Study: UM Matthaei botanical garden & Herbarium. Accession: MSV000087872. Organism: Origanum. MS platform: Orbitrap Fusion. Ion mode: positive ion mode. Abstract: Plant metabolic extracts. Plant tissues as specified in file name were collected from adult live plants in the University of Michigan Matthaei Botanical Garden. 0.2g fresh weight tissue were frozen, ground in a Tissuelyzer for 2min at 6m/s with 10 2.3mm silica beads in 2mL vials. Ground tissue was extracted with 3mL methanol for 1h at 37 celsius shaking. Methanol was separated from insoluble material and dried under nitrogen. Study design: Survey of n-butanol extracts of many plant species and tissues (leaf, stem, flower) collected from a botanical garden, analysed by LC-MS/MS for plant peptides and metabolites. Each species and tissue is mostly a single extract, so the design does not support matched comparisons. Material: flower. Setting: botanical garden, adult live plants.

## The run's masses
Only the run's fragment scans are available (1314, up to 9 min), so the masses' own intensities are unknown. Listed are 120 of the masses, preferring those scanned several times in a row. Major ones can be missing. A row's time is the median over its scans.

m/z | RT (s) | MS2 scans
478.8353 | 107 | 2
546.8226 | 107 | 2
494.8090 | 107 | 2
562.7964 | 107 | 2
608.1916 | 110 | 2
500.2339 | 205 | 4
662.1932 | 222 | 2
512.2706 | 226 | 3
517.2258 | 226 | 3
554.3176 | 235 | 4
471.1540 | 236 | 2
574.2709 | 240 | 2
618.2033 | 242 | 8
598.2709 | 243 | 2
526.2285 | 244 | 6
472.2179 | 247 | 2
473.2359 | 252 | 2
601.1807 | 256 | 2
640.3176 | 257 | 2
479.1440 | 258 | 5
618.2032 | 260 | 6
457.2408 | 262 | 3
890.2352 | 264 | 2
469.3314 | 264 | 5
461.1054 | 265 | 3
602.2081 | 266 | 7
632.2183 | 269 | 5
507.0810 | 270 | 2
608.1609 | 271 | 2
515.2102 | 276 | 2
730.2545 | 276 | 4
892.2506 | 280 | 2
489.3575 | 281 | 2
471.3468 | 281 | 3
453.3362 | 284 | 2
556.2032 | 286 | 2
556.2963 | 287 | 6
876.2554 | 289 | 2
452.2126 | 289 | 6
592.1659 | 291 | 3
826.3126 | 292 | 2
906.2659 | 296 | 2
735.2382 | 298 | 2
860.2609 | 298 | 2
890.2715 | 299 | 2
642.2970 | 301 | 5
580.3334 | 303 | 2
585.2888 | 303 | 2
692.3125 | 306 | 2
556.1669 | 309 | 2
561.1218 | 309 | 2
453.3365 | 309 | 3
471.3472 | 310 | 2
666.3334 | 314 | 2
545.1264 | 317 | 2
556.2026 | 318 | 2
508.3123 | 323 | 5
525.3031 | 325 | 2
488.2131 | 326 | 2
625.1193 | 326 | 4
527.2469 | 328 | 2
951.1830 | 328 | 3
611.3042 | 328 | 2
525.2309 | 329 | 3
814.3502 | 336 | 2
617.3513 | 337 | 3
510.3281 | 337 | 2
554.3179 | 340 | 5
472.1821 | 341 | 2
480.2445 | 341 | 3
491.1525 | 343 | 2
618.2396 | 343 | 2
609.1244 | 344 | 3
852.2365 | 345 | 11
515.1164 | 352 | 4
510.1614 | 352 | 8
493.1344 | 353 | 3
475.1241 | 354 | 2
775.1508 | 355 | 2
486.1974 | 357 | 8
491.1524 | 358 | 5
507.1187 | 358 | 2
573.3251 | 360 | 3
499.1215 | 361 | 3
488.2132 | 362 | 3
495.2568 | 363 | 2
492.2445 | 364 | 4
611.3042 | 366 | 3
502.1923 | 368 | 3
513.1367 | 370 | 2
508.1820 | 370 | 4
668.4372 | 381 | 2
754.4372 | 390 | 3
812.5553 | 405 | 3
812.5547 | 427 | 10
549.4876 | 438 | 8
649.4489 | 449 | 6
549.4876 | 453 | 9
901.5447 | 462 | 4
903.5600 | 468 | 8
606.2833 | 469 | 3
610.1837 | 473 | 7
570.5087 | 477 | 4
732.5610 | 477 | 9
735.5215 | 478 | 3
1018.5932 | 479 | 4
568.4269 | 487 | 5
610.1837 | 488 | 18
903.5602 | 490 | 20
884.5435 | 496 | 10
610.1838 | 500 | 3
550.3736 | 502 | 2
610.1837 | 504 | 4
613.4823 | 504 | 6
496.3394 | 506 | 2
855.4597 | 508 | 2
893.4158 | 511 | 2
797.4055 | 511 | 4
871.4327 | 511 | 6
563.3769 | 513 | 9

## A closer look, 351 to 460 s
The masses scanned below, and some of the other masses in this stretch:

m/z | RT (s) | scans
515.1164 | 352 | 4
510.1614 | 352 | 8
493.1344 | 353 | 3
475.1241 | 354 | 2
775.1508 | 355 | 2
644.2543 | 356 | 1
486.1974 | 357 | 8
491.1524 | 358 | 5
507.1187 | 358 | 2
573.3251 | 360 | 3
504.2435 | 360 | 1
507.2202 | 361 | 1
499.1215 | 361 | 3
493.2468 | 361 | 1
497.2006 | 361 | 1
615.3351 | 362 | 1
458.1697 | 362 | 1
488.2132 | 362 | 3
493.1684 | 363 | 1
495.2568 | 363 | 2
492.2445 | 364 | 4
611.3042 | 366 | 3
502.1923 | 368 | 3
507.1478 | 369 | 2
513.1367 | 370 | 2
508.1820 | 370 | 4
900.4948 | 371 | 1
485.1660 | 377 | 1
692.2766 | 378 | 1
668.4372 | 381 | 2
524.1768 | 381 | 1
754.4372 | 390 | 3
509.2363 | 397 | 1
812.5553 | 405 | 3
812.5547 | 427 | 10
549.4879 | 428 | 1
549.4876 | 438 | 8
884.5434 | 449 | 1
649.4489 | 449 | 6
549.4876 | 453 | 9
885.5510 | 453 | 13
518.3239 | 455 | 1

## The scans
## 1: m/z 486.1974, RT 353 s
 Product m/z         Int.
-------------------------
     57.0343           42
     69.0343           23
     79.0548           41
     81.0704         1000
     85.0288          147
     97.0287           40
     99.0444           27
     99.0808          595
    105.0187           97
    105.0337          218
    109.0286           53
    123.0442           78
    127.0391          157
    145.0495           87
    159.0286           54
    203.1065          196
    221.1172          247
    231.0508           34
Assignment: Likely formula C22H28O11 ([M+NH4]+, ion C22H32NO11+). Confidence 0.99. Likely class: Fatty Acyls.
Fragment ions: 57.0343 = C3H5O+; 79.0548 = C6H7+; 81.0704 = C6H9+; 85.0288 = C4H5O2+; 99.0808 = C6H11O+; 105.0187 = C3H5O4+; 105.0337 = C7H5O+; 109.0286 = C6H5O2+; 123.0442 = C7H7O2+; 127.0391 = C6H7O3+; 145.0495 = C6H9O4+; 159.0286 = C6H7O5+; 203.1065 = C13H15O2+; 221.1172 = C13H17O3+

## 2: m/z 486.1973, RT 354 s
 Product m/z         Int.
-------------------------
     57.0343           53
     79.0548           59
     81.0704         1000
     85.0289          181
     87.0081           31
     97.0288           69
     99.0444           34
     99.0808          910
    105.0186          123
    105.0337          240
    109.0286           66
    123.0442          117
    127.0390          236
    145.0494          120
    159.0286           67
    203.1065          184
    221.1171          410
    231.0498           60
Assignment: Likely formula C22H28O11 ([M+NH4]+, ion C22H32NO11+). Confidence 0.99.
Fragment ions: 57.0343 = C3H5O+; 79.0548 = C6H7+; 81.0704 = C6H9+; 85.0289 = C4H5O2+; 97.0288 = C5H5O2+; 99.0808 = C6H11O+; 105.0186 = C3H5O4+; 105.0337 = C7H5O+; 109.0286 = C6H5O2+; 123.0442 = C7H7O2+; 127.0390 = C6H7O3+; 145.0494 = C6H9O4+; 159.0286 = C6H7O5+; 203.1065 = C13H15O2+; 221.1171 = C13H17O3+; 231.0498 = C9H11O7+

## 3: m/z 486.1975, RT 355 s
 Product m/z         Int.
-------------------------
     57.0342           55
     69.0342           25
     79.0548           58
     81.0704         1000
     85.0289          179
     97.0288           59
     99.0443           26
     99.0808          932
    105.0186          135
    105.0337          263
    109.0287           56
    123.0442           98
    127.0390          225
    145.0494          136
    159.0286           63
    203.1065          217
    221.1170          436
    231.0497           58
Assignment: Likely formula C22H28O11 ([M+NH4]+, ion C22H32NO11+). Confidence 0.99.
Fragment ions: 57.0342 = C3H5O+; 79.0548 = C6H7+; 81.0704 = C6H9+; 85.0289 = C4H5O2+; 97.0288 = C5H5O2+; 99.0808 = C6H11O+; 105.0186 = C3H5O4+; 105.0337 = C7H5O+; 109.0287 = C6H5O2+; 123.0442 = C7H7O2+; 127.0390 = C6H7O3+; 145.0494 = C6H9O4+; 159.0286 = C6H7O5+; 203.1065 = C13H15O2+; 221.1170 = C13H17O3+; 231.0497 = C9H11O7+

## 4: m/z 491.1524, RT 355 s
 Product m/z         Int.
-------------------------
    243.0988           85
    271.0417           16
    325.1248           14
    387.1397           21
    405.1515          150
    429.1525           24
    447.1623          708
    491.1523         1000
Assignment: Comes out with scan 1, and together they fit one molecule, C22H28O11, as [M+NH4]+ there and [M+Na]+ here. That would make the ion C22H28NaO11+.
Fragment ions: 243.0988 = C13H16NaO3+; 405.1515 = C19H26NaO8+; 447.1623 = C21H28NaO9+; 491.1523 = precursor

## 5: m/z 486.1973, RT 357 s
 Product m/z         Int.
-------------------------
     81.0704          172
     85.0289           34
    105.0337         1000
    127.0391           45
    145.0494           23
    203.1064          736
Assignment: Likely formula C22H28O11 ([M+NH4]+, ion C22H32NO11+). Confidence 0.99.
Fragment ions: 81.0704 = C6H9+; 105.0337 = C7H5O+; 127.0391 = C6H7O3+; 203.1064 = C13H15O2+

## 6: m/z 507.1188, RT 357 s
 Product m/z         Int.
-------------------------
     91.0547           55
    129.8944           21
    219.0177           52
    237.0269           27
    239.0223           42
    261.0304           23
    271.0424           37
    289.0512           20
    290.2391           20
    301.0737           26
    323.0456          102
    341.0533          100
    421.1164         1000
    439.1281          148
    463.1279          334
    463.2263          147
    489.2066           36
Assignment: Losses from the precursor: CO2 to 463.1279. Fragments with one fitting formula: 91.0547 C7H7+.

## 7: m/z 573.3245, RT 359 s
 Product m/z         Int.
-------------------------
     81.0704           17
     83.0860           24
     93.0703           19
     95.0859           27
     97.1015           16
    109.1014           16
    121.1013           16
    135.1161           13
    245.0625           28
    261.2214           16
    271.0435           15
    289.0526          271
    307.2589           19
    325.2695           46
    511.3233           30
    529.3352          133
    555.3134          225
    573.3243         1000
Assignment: Best ion formula, uncertain: C29H49O11+. This scan alone may not settle the call.

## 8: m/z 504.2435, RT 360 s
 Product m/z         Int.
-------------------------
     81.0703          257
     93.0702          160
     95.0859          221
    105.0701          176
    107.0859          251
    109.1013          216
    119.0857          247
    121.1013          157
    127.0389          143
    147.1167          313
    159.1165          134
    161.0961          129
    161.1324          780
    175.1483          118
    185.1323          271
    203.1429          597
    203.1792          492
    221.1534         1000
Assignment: Likely formula C23H34O11 ([M+NH4]+, ion C23H38NO11+). Confidence 0.97.
Fragment ions: 81.0703 = C6H9+; 93.0702 = C7H9+; 95.0859 = C7H11+; 105.0701 = C8H9+; 107.0859 = C8H11+; 109.1013 = C8H13+; 119.0857 = C9H11+; 121.1013 = C9H13+; 127.0389 = C6H7O3+; 147.1167 = C11H15+; 159.1165 = C12H15+; 161.0961 = C11H13O+; 161.1324 = C12H17+; 175.1483 = C13H19+; 185.1323 = C14H17+; 203.1429 = C14H19O+; 203.1792 = C15H23+; 221.1534 = C14H21O2+

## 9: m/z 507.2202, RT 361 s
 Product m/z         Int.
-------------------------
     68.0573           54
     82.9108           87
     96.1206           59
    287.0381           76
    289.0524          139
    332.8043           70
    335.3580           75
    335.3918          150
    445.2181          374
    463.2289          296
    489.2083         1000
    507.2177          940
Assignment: Likely formula C24H36O10 ([M+Na]+, ion C24H36NaO10+). Confidence 0.72.
Fragment ions: 287.0381 = C9H12NaO9+; 289.0524 = C9H14NaO9+; 445.2181 = C23H34NaO7+; 463.2289 = C23H36NaO8+; 489.2083 = C24H34NaO9+; 507.2177 = precursor

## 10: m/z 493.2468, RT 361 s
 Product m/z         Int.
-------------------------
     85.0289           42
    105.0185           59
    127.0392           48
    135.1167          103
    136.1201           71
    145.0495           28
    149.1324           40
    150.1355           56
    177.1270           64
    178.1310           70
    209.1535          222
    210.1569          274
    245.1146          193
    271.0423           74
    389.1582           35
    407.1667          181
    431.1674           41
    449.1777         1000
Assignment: Composition C22H38NO11+; not identified further. The selected precursor is its M+1 isotope peak.

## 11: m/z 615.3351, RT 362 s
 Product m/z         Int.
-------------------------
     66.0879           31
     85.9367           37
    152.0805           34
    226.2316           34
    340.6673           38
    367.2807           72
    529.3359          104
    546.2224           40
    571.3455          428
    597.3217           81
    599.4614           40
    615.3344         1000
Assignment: Likely formula C29H52O12 ([M+Na]+, ion C29H52NaO12+). This scan alone may not settle the call. Confidence 0.81.
Fragment ions: 367.2807 = C20H40NaO4+; 529.3359 = C26H50NaO9+; 571.3455 = C28H52NaO10+; 615.3344 = precursor

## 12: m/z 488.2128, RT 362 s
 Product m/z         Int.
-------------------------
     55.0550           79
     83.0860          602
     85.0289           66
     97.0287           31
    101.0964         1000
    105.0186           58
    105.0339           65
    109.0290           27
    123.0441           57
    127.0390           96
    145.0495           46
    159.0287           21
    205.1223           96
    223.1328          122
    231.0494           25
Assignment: Likely formula C22H30O11 ([M+NH4]+, ion C22H34NO11+). This scan alone may not settle the call. Confidence 0.85.
Fragment ions: 55.0550 = C4H7+; 83.0860 = C6H11+; 85.0289 = C4H5O2+; 101.0964 = C6H13O+; 105.0186 = C3H5O4+; 105.0339 = C7H5O+; 123.0441 = C7H7O2+; 127.0390 = C6H7O3+; 145.0495 = C6H9O4+; 205.1223 = C13H17O2+; 223.1328 = C13H19O3+

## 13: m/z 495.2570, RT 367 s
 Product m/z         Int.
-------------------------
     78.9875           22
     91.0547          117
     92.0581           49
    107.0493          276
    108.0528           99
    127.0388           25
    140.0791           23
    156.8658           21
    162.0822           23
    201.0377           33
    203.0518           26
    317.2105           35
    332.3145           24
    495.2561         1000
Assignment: Fragments with one fitting formula: 107.0493 C7H7O+, 91.0547 C7H7+. Often a marker: 91.0547 (benzyl or tropylium); isomers are possible.

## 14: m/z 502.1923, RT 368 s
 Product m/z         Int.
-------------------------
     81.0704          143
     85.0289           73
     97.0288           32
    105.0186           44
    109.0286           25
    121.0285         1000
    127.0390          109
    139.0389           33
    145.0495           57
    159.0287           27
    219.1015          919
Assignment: Likely formula C22H28O12 ([M+NH4]+, ion C22H32NO12+). Confidence 0.99.
Fragment ions: 81.0704 = C6H9+; 85.0289 = C4H5O2+; 105.0186 = C3H5O4+; 121.0285 = C7H5O2+; 127.0390 = C6H7O3+; 145.0495 = C6H9O4+; 219.1015 = C13H15O3+

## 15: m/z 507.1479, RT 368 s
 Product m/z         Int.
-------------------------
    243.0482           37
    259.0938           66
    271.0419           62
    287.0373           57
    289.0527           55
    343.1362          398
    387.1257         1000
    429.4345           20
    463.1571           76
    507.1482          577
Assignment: Appears at about the same time as scan 14, and the two masses fit one molecule, C22H28O12, as [M+NH4]+ there and [M+Na]+ here. The ion is then C22H28NaO12+.
Fragment ions: 259.0938 = C13H16NaO4+; 271.0419 = C9H12NaO8+; 287.0373 = C9H12NaO9+; 289.0527 = C9H14NaO9+; 343.1362 = C14H24NaO8+; 387.1257 = C15H24NaO10+; 463.1571 = C21H28NaO10+; 507.1482 = precursor

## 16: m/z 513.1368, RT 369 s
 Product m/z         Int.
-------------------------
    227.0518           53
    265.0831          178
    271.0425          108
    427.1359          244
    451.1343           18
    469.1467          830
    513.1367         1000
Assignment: Likely formula C24H26O11 ([M+Na]+, ion C24H26NaO11+). Confidence 0.99.
Fragment ions: 227.0518 = C8H12NaO6+; 265.0831 = C15H14NaO3+; 271.0425 = C9H12NaO8+; 427.1359 = C21H24NaO8+; 469.1467 = C23H26NaO9+; 513.1367 = precursor

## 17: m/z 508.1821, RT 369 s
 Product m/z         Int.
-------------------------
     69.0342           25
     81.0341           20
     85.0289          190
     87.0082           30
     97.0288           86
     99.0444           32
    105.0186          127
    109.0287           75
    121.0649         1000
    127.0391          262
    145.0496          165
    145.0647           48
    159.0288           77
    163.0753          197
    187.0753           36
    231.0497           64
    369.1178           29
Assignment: Elutes with scan 16, and the two masses fit one molecule, C24H26O11, as [M+Na]+ there and [M+NH4]+ here. So this ion is probably C24H30NO11+.
Fragment ions: 85.0289 = C4H5O2+; 97.0288 = C5H5O2+; 105.0186 = C3H5O4+; 109.0287 = C6H5O2+; 121.0649 = C8H9O+; 127.0391 = C6H7O3+; 145.0496 = C6H9O4+; 145.0647 = C10H9O+; 159.0288 = C6H7O5+; 163.0753 = C10H11O2+; 231.0497 = C9H11O7+

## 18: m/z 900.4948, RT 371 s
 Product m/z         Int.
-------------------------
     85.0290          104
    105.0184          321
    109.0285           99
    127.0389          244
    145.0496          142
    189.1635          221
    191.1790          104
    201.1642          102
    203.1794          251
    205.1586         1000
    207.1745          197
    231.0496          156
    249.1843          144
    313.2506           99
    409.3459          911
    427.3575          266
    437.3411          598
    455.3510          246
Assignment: Likely formula C45H70O17 ([M+NH4]+, ion C45H74NO17+). Confidence 0.84.
Fragment ions: 85.0290 = C4H5O2+; 105.0184 = C3H5O4+; 109.0285 = C6H5O2+; 127.0389 = C6H7O3+; 145.0496 = C6H9O4+; 189.1635 = C14H21+; 191.1790 = C14H23+; 201.1642 = C15H21+; 203.1794 = C15H23+; 205.1586 = C14H21O+; 207.1745 = C14H23O+; 231.0496 = C9H11O7+; 249.1843 = C16H25O2+; 409.3459 = C29H45O+; 427.3575 = C29H47O2+; 437.3411 = C30H45O2+; 455.3510 = C30H47O3+

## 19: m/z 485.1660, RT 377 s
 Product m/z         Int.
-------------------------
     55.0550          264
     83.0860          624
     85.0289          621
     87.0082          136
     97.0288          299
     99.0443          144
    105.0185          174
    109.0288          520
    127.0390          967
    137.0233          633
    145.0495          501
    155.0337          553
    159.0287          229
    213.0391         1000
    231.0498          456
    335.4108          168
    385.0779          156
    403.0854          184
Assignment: Likely formula C22H28O12 ([M+H]+, ion C22H29O12+). Confidence 0.84.
Fragment ions: 55.0550 = C4H7+; 83.0860 = C6H11+; 85.0289 = C4H5O2+; 87.0082 = C3H3O3+; 97.0288 = C5H5O2+; 99.0443 = C5H7O2+; 105.0185 = C3H5O4+; 109.0288 = C6H5O2+; 127.0390 = C6H7O3+; 137.0233 = C7H5O3+; 145.0495 = C6H9O4+; 155.0337 = C7H7O4+; 159.0287 = C6H7O5+; 213.0391 = C9H9O6+; 231.0498 = C9H11O7+; 385.0779 = C16H17O11+; 403.0854 = C16H19O12+

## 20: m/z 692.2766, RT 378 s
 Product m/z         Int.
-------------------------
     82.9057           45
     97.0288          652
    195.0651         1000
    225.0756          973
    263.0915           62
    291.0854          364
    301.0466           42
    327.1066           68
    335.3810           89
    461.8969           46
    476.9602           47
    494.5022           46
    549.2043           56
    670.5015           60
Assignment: Candidate ion formulas, none certain: C30H46NO17+ 0.90. The first would be C30H42O17 as [M+NH4]+. If C30H46NO17+: assigned product ions: 549.2043 C20H37O17+, 327.1066 C15H19O8+, 291.0854 C15H15O6+, 263.0915 C14H15O5+, 225.0756 C11H13O5+, 195.0651 C10H11O4+, 97.0288 C5H5O2+.

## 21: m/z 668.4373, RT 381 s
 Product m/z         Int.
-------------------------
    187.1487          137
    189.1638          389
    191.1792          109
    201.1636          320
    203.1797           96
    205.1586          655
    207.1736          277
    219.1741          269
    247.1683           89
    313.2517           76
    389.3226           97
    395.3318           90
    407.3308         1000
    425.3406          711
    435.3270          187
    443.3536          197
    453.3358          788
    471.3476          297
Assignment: Composition C36H62NO10+; not identified further. Confidence 0.99.
Fragment ions: 187.1487 = C14H19+; 189.1638 = C14H21+; 191.1792 = C14H23+; 201.1636 = C15H21+; 203.1797 = C15H23+; 205.1586 = C14H21O+; 207.1736 = C14H23O+; 219.1741 = C15H23O+; 247.1683 = C16H23O2+; 313.2517 = C22H33O+; 395.3318 = C28H43O+; 425.3406 = C29H45O2+; 443.3536 = C29H47O3+; 471.3476 = C30H47O4+

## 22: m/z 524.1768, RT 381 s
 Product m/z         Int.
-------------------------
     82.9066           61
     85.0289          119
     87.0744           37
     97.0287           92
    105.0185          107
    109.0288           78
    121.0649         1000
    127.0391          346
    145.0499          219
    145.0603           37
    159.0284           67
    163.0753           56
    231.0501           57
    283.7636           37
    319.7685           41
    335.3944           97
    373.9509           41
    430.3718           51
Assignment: Likely formula C24H26O12 ([M+NH4]+, ion C24H30NO12+). Confidence 0.89.
Fragment ions: 85.0289 = C4H5O2+; 97.0287 = C5H5O2+; 105.0185 = C3H5O4+; 109.0288 = C6H5O2+; 121.0649 = C8H9O+; 127.0391 = C6H7O3+; 145.0499 = C6H9O4+; 159.0284 = C6H7O5+; 163.0753 = C10H11O2+; 231.0501 = C9H11O7+

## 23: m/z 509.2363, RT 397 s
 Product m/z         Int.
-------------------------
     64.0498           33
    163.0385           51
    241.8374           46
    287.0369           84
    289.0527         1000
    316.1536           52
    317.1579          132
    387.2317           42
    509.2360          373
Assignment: Best ion formula, uncertain: C24H38NaO10+. Confidence 0.51.
Fragment ions: 163.0385 = C9H7O3+; 287.0369 = C9H12NaO9+; 289.0527 = C9H14NaO9+; 317.1579 = C13H26NaO7+; 509.2360 = precursor

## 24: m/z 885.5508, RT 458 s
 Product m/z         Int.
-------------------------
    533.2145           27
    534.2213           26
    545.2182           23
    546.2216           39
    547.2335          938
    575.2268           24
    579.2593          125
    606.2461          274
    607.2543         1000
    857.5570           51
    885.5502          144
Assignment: Tentatively Pheophytin-b, C=Cc1c(C)c2cc3nc(c4c5[nH]c(cc6nc(cc1[nH]2)C(C=O)=C6CC)c(C)c5C(=O)C4C(=O)OC)C(CCC(=O)OCC=C(C)CCCC(C)CCCC(C)CCCC(C)C)C3C or a related isomer (C55H72N4O6, [M+H]+). Confidence 0.67.
Fragment ions: 547.2335 = C33H31N4O4+; 579.2593 = C34H35N4O5+; 606.2461 = C35H34N4O6+•; 607.2543 = C35H35N4O6+; 857.5570 = C54H73N4O5+; 885.5502 = precursor

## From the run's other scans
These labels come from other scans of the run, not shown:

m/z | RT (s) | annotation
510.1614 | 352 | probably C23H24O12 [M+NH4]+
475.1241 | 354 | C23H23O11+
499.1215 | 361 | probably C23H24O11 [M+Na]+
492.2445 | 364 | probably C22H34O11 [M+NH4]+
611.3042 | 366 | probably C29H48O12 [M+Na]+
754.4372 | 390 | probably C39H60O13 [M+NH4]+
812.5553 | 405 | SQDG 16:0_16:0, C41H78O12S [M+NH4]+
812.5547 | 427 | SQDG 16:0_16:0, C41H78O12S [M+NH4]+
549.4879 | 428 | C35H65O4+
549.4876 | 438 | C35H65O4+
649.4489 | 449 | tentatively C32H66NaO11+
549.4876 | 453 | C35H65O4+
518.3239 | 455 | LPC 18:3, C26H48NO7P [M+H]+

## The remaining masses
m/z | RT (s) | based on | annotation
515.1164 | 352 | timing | probably [M+Na]+ of the molecule that gives 510.1614 (C23H24O12)
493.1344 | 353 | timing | probably [M+H]+ of the molecule that gives 510.1614 (C23H24O12)
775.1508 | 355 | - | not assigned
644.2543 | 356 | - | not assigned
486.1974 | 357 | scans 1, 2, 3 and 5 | probably C22H28O11 [M+NH4]+
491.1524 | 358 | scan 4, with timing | probably [M+Na]+ of the molecule that gives 486.1974 (C22H28O11)
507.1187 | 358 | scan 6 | not assigned
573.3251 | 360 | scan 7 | tentatively C29H49O11+
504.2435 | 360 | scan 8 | probably C23H34O11 [M+NH4]+
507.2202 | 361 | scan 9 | probably C24H36O10 [M+Na]+
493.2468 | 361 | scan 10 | perhaps an isotope peak of C22H38NO11+
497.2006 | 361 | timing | probably [M+Na]+ of the molecule that gives 492.2445 (C22H34O11)
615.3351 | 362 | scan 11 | probably C29H52O12 [M+Na]+
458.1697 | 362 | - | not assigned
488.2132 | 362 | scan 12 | probably C22H30O11 [M+NH4]+
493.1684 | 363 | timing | probably [M+Na]+ of the molecule that gives 488.2132 (C22H30O11)
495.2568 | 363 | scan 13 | not assigned
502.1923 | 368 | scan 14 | probably C22H28O12 [M+NH4]+
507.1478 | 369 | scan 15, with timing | probably [M+Na]+ of the molecule that gives 502.1923 (C22H28O12)
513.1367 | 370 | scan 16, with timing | probably [M+Na]+ of the molecule that gives 508.1820 (C24H26O11)
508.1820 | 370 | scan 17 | probably C24H26O11 [M+NH4]+
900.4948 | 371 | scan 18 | probably C45H70O17 [M+NH4]+
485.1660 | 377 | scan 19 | probably C22H28O12 [M+H]+
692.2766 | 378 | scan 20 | not assigned
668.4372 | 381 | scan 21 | C36H62NO10+
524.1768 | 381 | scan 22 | probably C24H26O12 [M+NH4]+
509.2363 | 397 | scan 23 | tentatively C24H38NaO10+
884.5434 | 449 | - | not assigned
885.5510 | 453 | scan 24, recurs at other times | tentatively Pheophytin-b or an isomer, C55H72N4O6 [M+H]+ (perhaps background, or a peak's tail)

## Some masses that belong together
- At 352 s, 3 masses probably come from one molecule, C23H24O12: 510.1614 [M+NH4]+, 493.1344 [M+H]+ and 515.1164 [M+Na]+.
- At 357 s, 2 masses probably come from one molecule, C22H28O11: 486.1974 [M+NH4]+ and 491.1524 [M+Na]+.
- At 362 s, 2 masses probably come from one molecule, C22H30O11: 488.2132 [M+NH4]+ and 493.1684 [M+Na]+.
- At 364 s, 2 masses probably come from one molecule, C22H34O11: 492.2445 [M+NH4]+ and 497.2006 [M+Na]+.
- At 368 s, 2 masses probably come from one molecule, C22H28O12: 502.1923 [M+NH4]+ and 507.1478 [M+Na]+.
- At 370 s, 2 masses probably come from one molecule, C24H26O11: 508.1820 [M+NH4]+ and 513.1367 [M+Na]+.